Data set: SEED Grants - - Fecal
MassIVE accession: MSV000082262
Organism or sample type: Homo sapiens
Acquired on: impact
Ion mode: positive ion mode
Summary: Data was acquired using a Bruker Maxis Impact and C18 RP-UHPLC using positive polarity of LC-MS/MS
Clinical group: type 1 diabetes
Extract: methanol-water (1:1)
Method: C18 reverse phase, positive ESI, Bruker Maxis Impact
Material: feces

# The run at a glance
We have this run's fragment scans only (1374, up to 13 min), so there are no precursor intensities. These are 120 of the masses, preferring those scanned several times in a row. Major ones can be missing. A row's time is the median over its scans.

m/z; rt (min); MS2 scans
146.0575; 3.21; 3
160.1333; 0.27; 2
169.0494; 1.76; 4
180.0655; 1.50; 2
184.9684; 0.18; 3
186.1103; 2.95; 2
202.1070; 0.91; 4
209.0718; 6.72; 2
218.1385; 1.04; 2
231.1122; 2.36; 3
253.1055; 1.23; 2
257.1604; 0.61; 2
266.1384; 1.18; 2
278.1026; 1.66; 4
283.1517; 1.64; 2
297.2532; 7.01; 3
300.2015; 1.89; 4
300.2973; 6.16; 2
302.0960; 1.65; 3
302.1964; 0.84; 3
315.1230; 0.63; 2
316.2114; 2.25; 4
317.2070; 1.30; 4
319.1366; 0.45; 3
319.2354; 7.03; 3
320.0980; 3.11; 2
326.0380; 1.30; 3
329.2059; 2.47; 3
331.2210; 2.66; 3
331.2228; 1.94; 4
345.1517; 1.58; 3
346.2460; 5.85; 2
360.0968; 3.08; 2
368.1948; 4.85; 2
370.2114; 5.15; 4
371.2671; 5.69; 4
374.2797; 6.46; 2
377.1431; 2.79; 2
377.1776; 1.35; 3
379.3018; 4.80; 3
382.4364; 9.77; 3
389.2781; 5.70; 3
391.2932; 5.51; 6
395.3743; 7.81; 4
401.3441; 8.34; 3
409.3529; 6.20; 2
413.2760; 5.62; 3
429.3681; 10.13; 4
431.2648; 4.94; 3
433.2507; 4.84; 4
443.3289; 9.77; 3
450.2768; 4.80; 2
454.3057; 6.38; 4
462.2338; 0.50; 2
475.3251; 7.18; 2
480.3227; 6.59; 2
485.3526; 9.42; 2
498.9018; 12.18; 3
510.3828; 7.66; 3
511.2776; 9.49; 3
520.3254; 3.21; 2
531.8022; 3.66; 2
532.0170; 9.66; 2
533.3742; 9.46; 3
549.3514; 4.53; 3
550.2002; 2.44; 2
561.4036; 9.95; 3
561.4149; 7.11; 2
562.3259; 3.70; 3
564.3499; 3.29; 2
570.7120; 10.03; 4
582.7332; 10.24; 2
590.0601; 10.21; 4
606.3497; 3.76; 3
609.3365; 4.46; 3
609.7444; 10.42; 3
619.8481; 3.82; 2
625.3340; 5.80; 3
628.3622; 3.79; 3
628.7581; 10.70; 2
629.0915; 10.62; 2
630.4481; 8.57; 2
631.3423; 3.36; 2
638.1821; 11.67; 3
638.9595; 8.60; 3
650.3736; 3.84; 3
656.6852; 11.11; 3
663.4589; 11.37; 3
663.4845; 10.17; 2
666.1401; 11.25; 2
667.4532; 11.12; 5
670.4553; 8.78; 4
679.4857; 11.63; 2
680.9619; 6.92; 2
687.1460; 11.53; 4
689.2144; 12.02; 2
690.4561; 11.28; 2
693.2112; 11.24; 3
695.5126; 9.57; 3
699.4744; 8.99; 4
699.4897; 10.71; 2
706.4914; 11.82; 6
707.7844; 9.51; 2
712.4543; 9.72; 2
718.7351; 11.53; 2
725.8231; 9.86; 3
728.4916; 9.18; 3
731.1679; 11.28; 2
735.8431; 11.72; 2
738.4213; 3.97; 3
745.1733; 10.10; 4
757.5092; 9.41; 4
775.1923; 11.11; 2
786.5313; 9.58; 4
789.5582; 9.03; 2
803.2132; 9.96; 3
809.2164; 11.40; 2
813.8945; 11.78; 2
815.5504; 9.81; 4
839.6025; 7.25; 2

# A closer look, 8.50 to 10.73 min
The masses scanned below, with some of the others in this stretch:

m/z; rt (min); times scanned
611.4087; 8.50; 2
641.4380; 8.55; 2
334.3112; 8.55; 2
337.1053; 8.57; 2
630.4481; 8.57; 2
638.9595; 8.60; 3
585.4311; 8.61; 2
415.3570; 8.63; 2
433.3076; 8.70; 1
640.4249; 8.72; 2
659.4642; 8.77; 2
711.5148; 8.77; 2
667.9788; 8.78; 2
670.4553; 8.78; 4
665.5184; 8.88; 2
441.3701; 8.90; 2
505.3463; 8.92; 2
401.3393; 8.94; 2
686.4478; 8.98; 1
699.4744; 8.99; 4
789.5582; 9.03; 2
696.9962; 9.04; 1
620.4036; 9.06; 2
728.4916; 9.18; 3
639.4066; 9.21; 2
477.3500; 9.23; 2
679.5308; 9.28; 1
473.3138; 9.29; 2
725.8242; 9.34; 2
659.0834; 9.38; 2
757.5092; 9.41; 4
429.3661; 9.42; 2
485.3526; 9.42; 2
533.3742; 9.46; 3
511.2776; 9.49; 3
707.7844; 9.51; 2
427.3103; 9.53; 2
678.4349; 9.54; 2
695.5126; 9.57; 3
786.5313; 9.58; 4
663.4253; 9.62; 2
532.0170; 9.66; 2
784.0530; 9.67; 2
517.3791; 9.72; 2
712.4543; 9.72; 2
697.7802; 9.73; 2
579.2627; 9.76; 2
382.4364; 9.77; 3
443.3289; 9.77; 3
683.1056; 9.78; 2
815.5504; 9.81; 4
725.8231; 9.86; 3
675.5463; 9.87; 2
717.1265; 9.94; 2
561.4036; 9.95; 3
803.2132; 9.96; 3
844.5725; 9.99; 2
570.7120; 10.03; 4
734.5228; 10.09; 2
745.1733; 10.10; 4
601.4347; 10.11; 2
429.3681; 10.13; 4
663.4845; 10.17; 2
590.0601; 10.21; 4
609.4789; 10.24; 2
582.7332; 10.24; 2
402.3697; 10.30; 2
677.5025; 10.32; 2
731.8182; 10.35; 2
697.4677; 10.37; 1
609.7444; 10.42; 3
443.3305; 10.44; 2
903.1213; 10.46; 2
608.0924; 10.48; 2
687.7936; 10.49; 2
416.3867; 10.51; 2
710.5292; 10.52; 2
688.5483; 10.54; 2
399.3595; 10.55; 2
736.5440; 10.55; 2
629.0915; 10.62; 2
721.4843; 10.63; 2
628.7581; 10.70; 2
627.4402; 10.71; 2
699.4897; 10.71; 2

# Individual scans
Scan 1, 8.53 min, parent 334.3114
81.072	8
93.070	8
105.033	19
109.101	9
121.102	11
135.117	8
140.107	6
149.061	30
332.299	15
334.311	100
Low-mass fragments fit 121.102 C9H13+, 81.072 C6H9+. Formula: undetermined. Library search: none.

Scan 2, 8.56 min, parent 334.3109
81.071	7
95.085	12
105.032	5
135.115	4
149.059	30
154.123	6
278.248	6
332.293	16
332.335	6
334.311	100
Precursor loses C4H8 to 278.248. Low-mass fragments fit 81.071 C6H9+. Formula: undetermined. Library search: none.

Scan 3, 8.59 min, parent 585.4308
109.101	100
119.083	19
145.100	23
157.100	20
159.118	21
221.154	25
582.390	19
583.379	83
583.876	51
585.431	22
Ion formula C40H57O3+; adduct and structure open. (p = 0.95).
Assigned peaks: 585.431 C40H57O3+ precursor | 221.154 C14H21O2+ | 159.118 C12H15+ | 145.100 C11H13+ | 109.101 C8H13+
Ranked candidates for C40H56O3 [M+H]+: 0.15 Antheraxanthin, CC(C=CC=C(C)C=CC1=C(C)CC(O)CC1(C)C)=CC=CC=C(C)C=CC=C(C)C=CC12OC1(C)CC(O)CC2(C)C | 0.06 Lutein 5,6-epoxide, CC(C=CC=C(C)C=CC1C(C)=CC(O)CC1(C)C)=CC=CC=C(C)C=CC=C(C)C=CC12OC1(C)CC(O)CC2(C)C | 0.79 none of these

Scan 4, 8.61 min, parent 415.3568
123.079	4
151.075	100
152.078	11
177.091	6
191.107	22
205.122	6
Likely formula C28H46O2 ([M+H]+, ion C28H47O2+). (p = 0.70).
Assigned peaks: 205.122 C13H17O2+ | 191.107 C12H15O2+ | 177.091 C11H13O2+ | 151.075 C9H11O2+ | 123.079 C8H11O+
Ranked candidates for C28H46O2 [M+H]+: 0.28 CC(C)=CCCC(C)CCCC(C)CCCC1(C)CCc2cc(O)c(C)c(C)c2O1 | 0.13 CC(C)=CCCC(C)CCCC(C)CCCC1(C)CCc2c(C)c(O)cc(C)c2O1 | 0.59 none of these

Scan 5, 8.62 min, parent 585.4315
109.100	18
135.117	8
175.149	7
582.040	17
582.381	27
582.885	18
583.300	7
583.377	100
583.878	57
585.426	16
Ion formula C40H57O3+; adduct and structure open. This scan alone may not settle the call. Much of the strong signal is not assigned to this ion.

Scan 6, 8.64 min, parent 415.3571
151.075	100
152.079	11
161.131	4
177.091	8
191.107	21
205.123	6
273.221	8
Tentative composition C28H47O2+. (p = 0.87).
Assigned peaks: 273.221 C19H29O+ | 205.123 C13H17O2+ | 191.107 C12H15O2+ | 177.091 C11H13O2+ | 161.131 C12H17+ | 151.075 C9H11O2+
Ranked candidates for C28H46O2 [M+H]+: 0.28 CC(C)=CCCC(C)CCCC(C)CCCC1(C)CCc2cc(O)c(C)c(C)c2O1 | 0.13 CC(C)=CCCC(C)CCCC(C)CCCC1(C)CCc2c(C)c(O)cc(C)c2O1 | 0.59 none of these

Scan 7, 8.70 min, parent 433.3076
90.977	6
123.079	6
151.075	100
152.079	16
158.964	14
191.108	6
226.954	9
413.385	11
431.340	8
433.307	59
Tentative formulas, best first: C25H41N2O4+, score 0.09. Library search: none.

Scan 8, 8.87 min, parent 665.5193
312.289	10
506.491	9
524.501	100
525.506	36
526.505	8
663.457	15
Likely formula C35H73N2O7P ([M+H]+, ion C35H74N2O7P+). (p = 0.96).
Assigned peaks: 524.501 C33H66NO3+ | 312.289 C19H38NO2+

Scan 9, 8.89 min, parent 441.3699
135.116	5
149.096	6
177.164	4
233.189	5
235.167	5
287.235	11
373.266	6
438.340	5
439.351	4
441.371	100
[M+H]+ of C30H48O2; a weak lead is 11-oxo-alpha-amyrin, CC1CCC2(C)CCC3(C)C(=CC(=O)C4C5(C)CCC(O)C(C)(C)C5CCC43C)C2C1C or something close to it. (p = 0.64). Likely class: Prenol lipids.
Assigned peaks: 441.371 C30H49O2+ precursor | 287.235 C20H31O+ | 233.189 C16H25O+ | 177.164 C13H21+ | 149.096 C10H13O+ | 135.116 C10H15+
Ranked candidates for C30H48O2 [M+H]+: 0.17 11-oxo-alpha-amyrin, CC1CCC2(C)CCC3(C)C(=CC(=O)C4C5(C)CCC(O)C(C)(C)C5CCC43C)C2C1C | 0.11 11-oxo-beta-amyrin, CC1(C)CCC2(C)CCC3(C)C(=CC(=O)C4C5(C)CCC(O)C(C)(C)C5CCC43C)C2C1 | 0.72 none of these

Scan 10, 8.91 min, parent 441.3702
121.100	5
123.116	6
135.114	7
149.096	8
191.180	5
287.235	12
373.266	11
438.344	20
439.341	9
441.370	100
Ion formula C30H49O2+; adduct and structure open. This scan alone may not settle the call. (p = 0.96).
Assigned peaks: 441.370 C30H49O2+ precursor | 287.235 C20H31O+ | 191.180 C14H23+ | 149.096 C10H13O+ | 123.116 C9H15+ | 121.100 C9H13+
Ranked candidates for C30H48O2 [M+H]+: 0.18 11-oxo-alpha-amyrin, CC1CCC2(C)CCC3(C)C(=CC(=O)C4C5(C)CCC(O)C(C)(C)C5CCC43C)C2C1C | 0.03 11-oxo-beta-amyrin, CC1(C)CCC2(C)CCC3(C)C(=CC(=O)C4C5(C)CCC(O)C(C)(C)C5CCC43C)C2C1 | 0.79 none of these

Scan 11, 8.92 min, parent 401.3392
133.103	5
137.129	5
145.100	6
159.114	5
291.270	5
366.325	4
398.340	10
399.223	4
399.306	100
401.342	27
Tentative composition C27H45O2+. This scan alone may not settle the call. Much of the strong signal is not assigned to this ion.

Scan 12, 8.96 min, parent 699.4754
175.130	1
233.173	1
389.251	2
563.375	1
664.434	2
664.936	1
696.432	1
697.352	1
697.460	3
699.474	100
Tentative composition C38H69NO8P+. The selected precursor is its M+1 isotope peak.

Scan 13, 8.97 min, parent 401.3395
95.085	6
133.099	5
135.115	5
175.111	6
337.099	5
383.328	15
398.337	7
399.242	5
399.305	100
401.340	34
Tentative composition C27H45O2+. This scan alone may not settle the call. Much of the strong signal is not assigned to this ion.

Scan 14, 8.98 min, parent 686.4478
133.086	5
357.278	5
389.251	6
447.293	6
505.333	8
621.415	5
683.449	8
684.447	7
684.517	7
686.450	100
Tentative composition C35H70KNO7P+. Another ion of the same compound would help confirm this.

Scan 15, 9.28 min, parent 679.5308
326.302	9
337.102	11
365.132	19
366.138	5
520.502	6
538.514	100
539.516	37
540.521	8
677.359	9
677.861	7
Reads as inorganic or metal-containing ion. (p = 0.80)

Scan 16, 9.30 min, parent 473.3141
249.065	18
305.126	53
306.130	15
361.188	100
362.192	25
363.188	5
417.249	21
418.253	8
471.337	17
Precursor loses C4H8 to 417.249. Tentative formulas, best first: C25H45O8+, score 0.22. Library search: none.

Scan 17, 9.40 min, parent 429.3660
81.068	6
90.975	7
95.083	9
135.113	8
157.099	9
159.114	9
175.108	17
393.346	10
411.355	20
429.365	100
Precursor loses H2O to 411.355, 2 H2O to 393.346. Tentative formulas, best first: C24H49N2O4+, score 0.23. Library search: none.

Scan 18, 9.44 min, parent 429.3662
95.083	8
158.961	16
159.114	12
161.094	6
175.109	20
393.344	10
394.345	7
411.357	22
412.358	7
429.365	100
Precursor loses H2O to 411.357, 2 H2O to 393.344. Formula: undetermined. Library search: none.

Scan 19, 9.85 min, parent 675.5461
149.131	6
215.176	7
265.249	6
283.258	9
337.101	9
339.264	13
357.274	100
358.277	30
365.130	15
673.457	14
Tentative formulas, best first: C37H76N2O6P+, score 0.17. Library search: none.

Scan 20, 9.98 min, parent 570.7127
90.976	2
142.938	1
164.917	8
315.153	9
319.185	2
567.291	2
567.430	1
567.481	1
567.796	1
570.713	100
Reads as inorganic or metal-containing ion. This scan alone may not settle the call. (p = 0.64)

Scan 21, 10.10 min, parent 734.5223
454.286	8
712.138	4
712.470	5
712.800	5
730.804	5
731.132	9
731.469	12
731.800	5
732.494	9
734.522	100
Formula: undetermined. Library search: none.

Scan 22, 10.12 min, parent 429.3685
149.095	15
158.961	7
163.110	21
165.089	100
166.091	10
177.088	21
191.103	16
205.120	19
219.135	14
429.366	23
Tentative composition C29H49O2+. This scan alone may not settle the call. Much of the strong signal is not assigned to this ion.

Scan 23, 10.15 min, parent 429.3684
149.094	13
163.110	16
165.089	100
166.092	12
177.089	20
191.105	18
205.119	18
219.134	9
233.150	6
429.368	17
Tentative composition C29H49O2+. This scan alone may not settle the call. Much of the strong signal is not assigned to this ion.

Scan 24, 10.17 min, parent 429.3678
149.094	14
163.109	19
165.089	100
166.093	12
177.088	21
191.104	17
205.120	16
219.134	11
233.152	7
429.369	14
Tentative formulas, best first: C24H49N2O4+, score 0.90. The first would be C24H48N2O4 as [M+H]+. Assuming C24H49N2O4+: fragment formulas: 219.134 C9H19N2O4+, 205.120 C8H17N2O4+, 191.104 C7H15N2O4+, 177.088 C6H13N2O4+, 165.089 C5H13N2O4+, 163.109 C6H15N2O3+, 149.094 C5H13N2O3+. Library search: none.

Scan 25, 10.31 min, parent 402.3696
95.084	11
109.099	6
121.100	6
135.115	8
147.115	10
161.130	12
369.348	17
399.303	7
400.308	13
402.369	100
Formula: undetermined. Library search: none.

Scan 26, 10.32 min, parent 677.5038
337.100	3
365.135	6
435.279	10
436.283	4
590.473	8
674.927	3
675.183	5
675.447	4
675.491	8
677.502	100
Tentative formulas, best first: C40H69O8+, score 0.38. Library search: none.

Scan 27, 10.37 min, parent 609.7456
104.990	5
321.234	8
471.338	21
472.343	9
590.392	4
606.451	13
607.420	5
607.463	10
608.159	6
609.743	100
Reads as inorganic or metal-containing ion. This scan alone may not settle the call. (p = 0.74)

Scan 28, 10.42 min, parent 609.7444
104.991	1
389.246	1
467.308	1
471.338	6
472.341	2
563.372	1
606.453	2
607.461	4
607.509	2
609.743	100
Reads as inorganic or metal-containing ion. This scan alone may not settle the call. (p = 0.64)

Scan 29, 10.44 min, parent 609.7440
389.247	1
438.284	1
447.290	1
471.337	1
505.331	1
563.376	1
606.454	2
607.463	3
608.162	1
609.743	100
Reads as inorganic or metal-containing ion. This scan alone may not settle the call. (p = 0.59)

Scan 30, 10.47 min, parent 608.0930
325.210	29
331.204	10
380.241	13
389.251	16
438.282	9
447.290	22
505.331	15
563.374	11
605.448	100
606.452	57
Reads as inorganic or metal-containing ion. This scan alone may not settle the call. (p = 0.71)

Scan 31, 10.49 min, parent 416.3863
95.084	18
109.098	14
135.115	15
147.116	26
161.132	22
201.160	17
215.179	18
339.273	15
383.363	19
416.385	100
Tentative composition C28H50NO+. Another ion of the same compound would help confirm this. (p = 0.56).
Assigned peaks: 416.385 C28H50NO+ precursor | 215.179 C16H23+ | 161.132 C12H17+ | 147.116 C11H15+ | 135.115 C10H15+ | 95.084 C7H11+

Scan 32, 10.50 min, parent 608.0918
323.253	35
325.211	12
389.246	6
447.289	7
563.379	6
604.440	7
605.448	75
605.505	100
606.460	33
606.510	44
Reads as inorganic or metal-containing ion. This scan alone may not settle the call. (p = 0.75)

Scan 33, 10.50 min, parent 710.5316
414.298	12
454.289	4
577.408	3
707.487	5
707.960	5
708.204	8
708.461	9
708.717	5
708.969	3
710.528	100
Ion formula C42H73NNaO6+; adduct and structure open. Another ion of the same compound would help confirm this.

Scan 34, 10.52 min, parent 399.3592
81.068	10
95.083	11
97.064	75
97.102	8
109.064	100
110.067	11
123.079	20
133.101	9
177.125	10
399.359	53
Likely formula C28H46O ([M+H]+, ion C28H47O+). This scan alone may not settle the call. (p = 0.92).
Assigned peaks: 399.359 C28H47O+ precursor | 133.101 C10H13+ | 123.079 C8H11O+ | 109.064 C7H9O+ | 97.102 C7H13+ | 97.064 C6H9O+ | 81.068 C6H9+
Ranked candidates for C28H46O [M+H]+: 0.43 campest-4-en-3-one, CC(C)C(C)CCC(C)C1CCC2C3CCC4=CC(=O)CCC4(C)C3CCC12C | 0.09 CCC(C)CCCC(C)C1CCC2C3CCC4=CC(=O)CCC4(C)C3CCC12C | 0.04 CCC(CCCC1CCC2C3CCC4=CC(=O)CCC4(C)C3CCC12C)C(C)C | 0.04 CC(C)CCCC(C)C1CCC2C3C(C)CC4=CC(=O)CCC4(C)C3CCC12C | 0.04 CC(C)CCCC(C)C1CCC2C3CC(C)C4=CC(=O)CCC4(C)C3CCC12C | 0.36 none of these

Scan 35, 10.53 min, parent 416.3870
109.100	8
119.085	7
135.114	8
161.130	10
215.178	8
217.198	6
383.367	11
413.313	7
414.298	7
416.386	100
Tentative composition C28H50NO+. Another ion of the same compound would help confirm this.

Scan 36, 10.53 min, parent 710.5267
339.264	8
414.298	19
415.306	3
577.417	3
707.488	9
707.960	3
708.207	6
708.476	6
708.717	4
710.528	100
[M+Na]+ of C42H73NO6; a weak lead is CCCCCCCCCCCCCCCC(=O)OC1CCC2(C)C(CCC3C2CC(O)C2(C)C(C(C)CCC(=O)NCC(=O)O)CCC32)C1 or something close to it. Another ion of the same compound would help confirm this. (p = 0.52).
Assigned peaks: 710.528 C42H73NNaO6+ precursor | 577.417 C36H58NaO4+ | 339.264 C22H36NaO+

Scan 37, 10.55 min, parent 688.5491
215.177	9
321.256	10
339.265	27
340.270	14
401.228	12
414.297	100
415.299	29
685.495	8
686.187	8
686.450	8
Appears at about the same time as scan 36, and the two masses fit one molecule, C42H73NO6, as [M+Na]+ there and [M+H]+ here. So this ion is probably C42H74NO6+.
Assigned peaks: 339.265 C24H35O+ | 321.256 C24H33+

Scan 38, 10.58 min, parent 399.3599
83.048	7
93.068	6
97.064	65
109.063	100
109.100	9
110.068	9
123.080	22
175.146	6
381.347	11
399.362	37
Likely formula C28H46O ([M+H]+, ion C28H47O+). (p = 0.97).
Assigned peaks: 399.362 C28H47O+ precursor | 175.146 C13H19+ | 123.080 C8H11O+ | 109.100 C8H13+ | 109.063 C7H9O+ | 97.064 C6H9O+ | 83.048 C5H7O+
Ranked candidates for C28H46O [M+H]+: 0.48 campest-4-en-3-one, CC(C)C(C)CCC(C)C1CCC2C3CCC4=CC(=O)CCC4(C)C3CCC12C | 0.10 CCC(C)CCCC(C)C1CCC2C3CCC4=CC(=O)CCC4(C)C3CCC12C | 0.04 CCC(CCCC1CCC2C3CCC4=CC(=O)CCC4(C)C3CCC12C)C(C)C | 0.04 CC(C)CCCC(C)C1CCC2C3C(C)CC4=CC(=O)CCC4(C)C3CCC12C | 0.04 CC(C)CCCC(C)C1CCC2C3CC(C)C4=CC(=O)CCC4(C)C3CCC12C | 0.30 none of these

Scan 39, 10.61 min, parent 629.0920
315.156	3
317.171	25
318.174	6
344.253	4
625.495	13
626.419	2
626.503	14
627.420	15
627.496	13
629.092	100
Reads as inorganic or metal-containing ion. This scan alone may not settle the call. (p = 0.58)

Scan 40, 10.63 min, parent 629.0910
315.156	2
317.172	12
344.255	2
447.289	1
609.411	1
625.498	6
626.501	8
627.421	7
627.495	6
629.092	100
Reads as inorganic or metal-containing ion. This scan alone may not settle the call. (p = 0.52)

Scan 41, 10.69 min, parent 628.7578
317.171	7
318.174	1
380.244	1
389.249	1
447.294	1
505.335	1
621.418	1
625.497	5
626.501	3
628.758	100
Reads as inorganic or metal-containing ion. This scan alone may not settle the call. (p = 0.74)

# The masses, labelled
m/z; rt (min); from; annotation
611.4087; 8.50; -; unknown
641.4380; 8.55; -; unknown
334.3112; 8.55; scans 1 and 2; unknown
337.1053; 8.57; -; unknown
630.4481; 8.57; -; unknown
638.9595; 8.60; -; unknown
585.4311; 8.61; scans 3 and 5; C40H57O3+
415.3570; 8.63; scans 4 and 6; probably C28H46O2 [M+H]+
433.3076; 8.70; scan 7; unknown
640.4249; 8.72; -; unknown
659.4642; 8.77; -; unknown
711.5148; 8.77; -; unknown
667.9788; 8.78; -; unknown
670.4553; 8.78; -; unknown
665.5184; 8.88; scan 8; probably C35H73N2O7P [M+H]+
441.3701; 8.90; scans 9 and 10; tentatively 11-oxo-alpha-amyrin or an isomer, C30H48O2 [M+H]+
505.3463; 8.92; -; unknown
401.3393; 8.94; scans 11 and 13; tentatively C27H45O2+ (the spectrum may be mixed)
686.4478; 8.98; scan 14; tentatively C35H70KNO7P+
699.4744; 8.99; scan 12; perhaps an isotope peak of C38H69NO8P+
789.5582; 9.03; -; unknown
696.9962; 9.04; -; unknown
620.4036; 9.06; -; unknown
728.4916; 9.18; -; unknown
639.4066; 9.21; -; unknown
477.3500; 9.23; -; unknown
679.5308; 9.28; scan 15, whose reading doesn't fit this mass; unknown
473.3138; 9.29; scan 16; unknown
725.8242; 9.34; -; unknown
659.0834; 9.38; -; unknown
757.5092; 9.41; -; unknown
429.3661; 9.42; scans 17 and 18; unknown
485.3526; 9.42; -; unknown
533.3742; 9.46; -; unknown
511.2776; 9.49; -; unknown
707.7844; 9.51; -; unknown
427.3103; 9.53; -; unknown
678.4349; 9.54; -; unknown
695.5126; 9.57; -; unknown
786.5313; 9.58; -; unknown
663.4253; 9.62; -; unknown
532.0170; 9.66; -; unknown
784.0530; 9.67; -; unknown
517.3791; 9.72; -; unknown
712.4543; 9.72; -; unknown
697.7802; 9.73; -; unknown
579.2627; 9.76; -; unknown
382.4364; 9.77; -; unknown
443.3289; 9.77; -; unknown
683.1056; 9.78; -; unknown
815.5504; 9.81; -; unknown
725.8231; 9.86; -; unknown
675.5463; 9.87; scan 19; unknown
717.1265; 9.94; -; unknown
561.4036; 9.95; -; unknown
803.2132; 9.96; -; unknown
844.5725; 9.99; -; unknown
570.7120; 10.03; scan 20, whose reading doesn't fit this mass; unknown
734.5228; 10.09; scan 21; unknown
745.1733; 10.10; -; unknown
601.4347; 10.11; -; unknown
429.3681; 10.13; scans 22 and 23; tentatively C29H49O2+ (the spectrum may be mixed)
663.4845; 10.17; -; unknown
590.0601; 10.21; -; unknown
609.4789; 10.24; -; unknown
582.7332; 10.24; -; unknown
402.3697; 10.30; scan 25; unknown
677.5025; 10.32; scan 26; unknown
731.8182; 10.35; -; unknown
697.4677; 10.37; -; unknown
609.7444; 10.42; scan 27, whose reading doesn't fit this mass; unknown
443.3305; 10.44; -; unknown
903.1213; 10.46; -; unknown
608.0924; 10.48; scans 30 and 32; probably an inorganic or metal-containing ion
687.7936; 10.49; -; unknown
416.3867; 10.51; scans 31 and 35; tentatively C28H50NO+
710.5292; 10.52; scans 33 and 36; tentatively CCCCCCCCCCCCCCCC(=O)OC1CCC2(C)C(CCC3C2CC(O)C2(C)C(C(C)CCC(=O)NCC(=O)O)CCC32)C1 or an isomer, C42H73NO6 [M+Na]+
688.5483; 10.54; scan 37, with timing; probably [M+H]+ of the molecule that gives 710.5292 (C42H73NO6)
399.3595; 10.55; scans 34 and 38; probably C28H46O [M+H]+
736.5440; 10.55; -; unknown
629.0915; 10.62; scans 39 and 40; probably an inorganic or metal-containing ion
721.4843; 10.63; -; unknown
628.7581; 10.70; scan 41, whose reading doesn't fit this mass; unknown
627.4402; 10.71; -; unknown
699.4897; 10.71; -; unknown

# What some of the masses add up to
- At 10.52 min, 2 masses probably come from one molecule, tentatively CCCCCCCCCCCCCCCC(=O)OC1CCC2(C)C(CCC3C2CC(O)C2(C)C(C(C)CCC(=O)NCC(=O)O)CCC32)C1 or an isomer (C42H73NO6): 710.5292 [M+Na]+ and 688.5483 [M+H]+.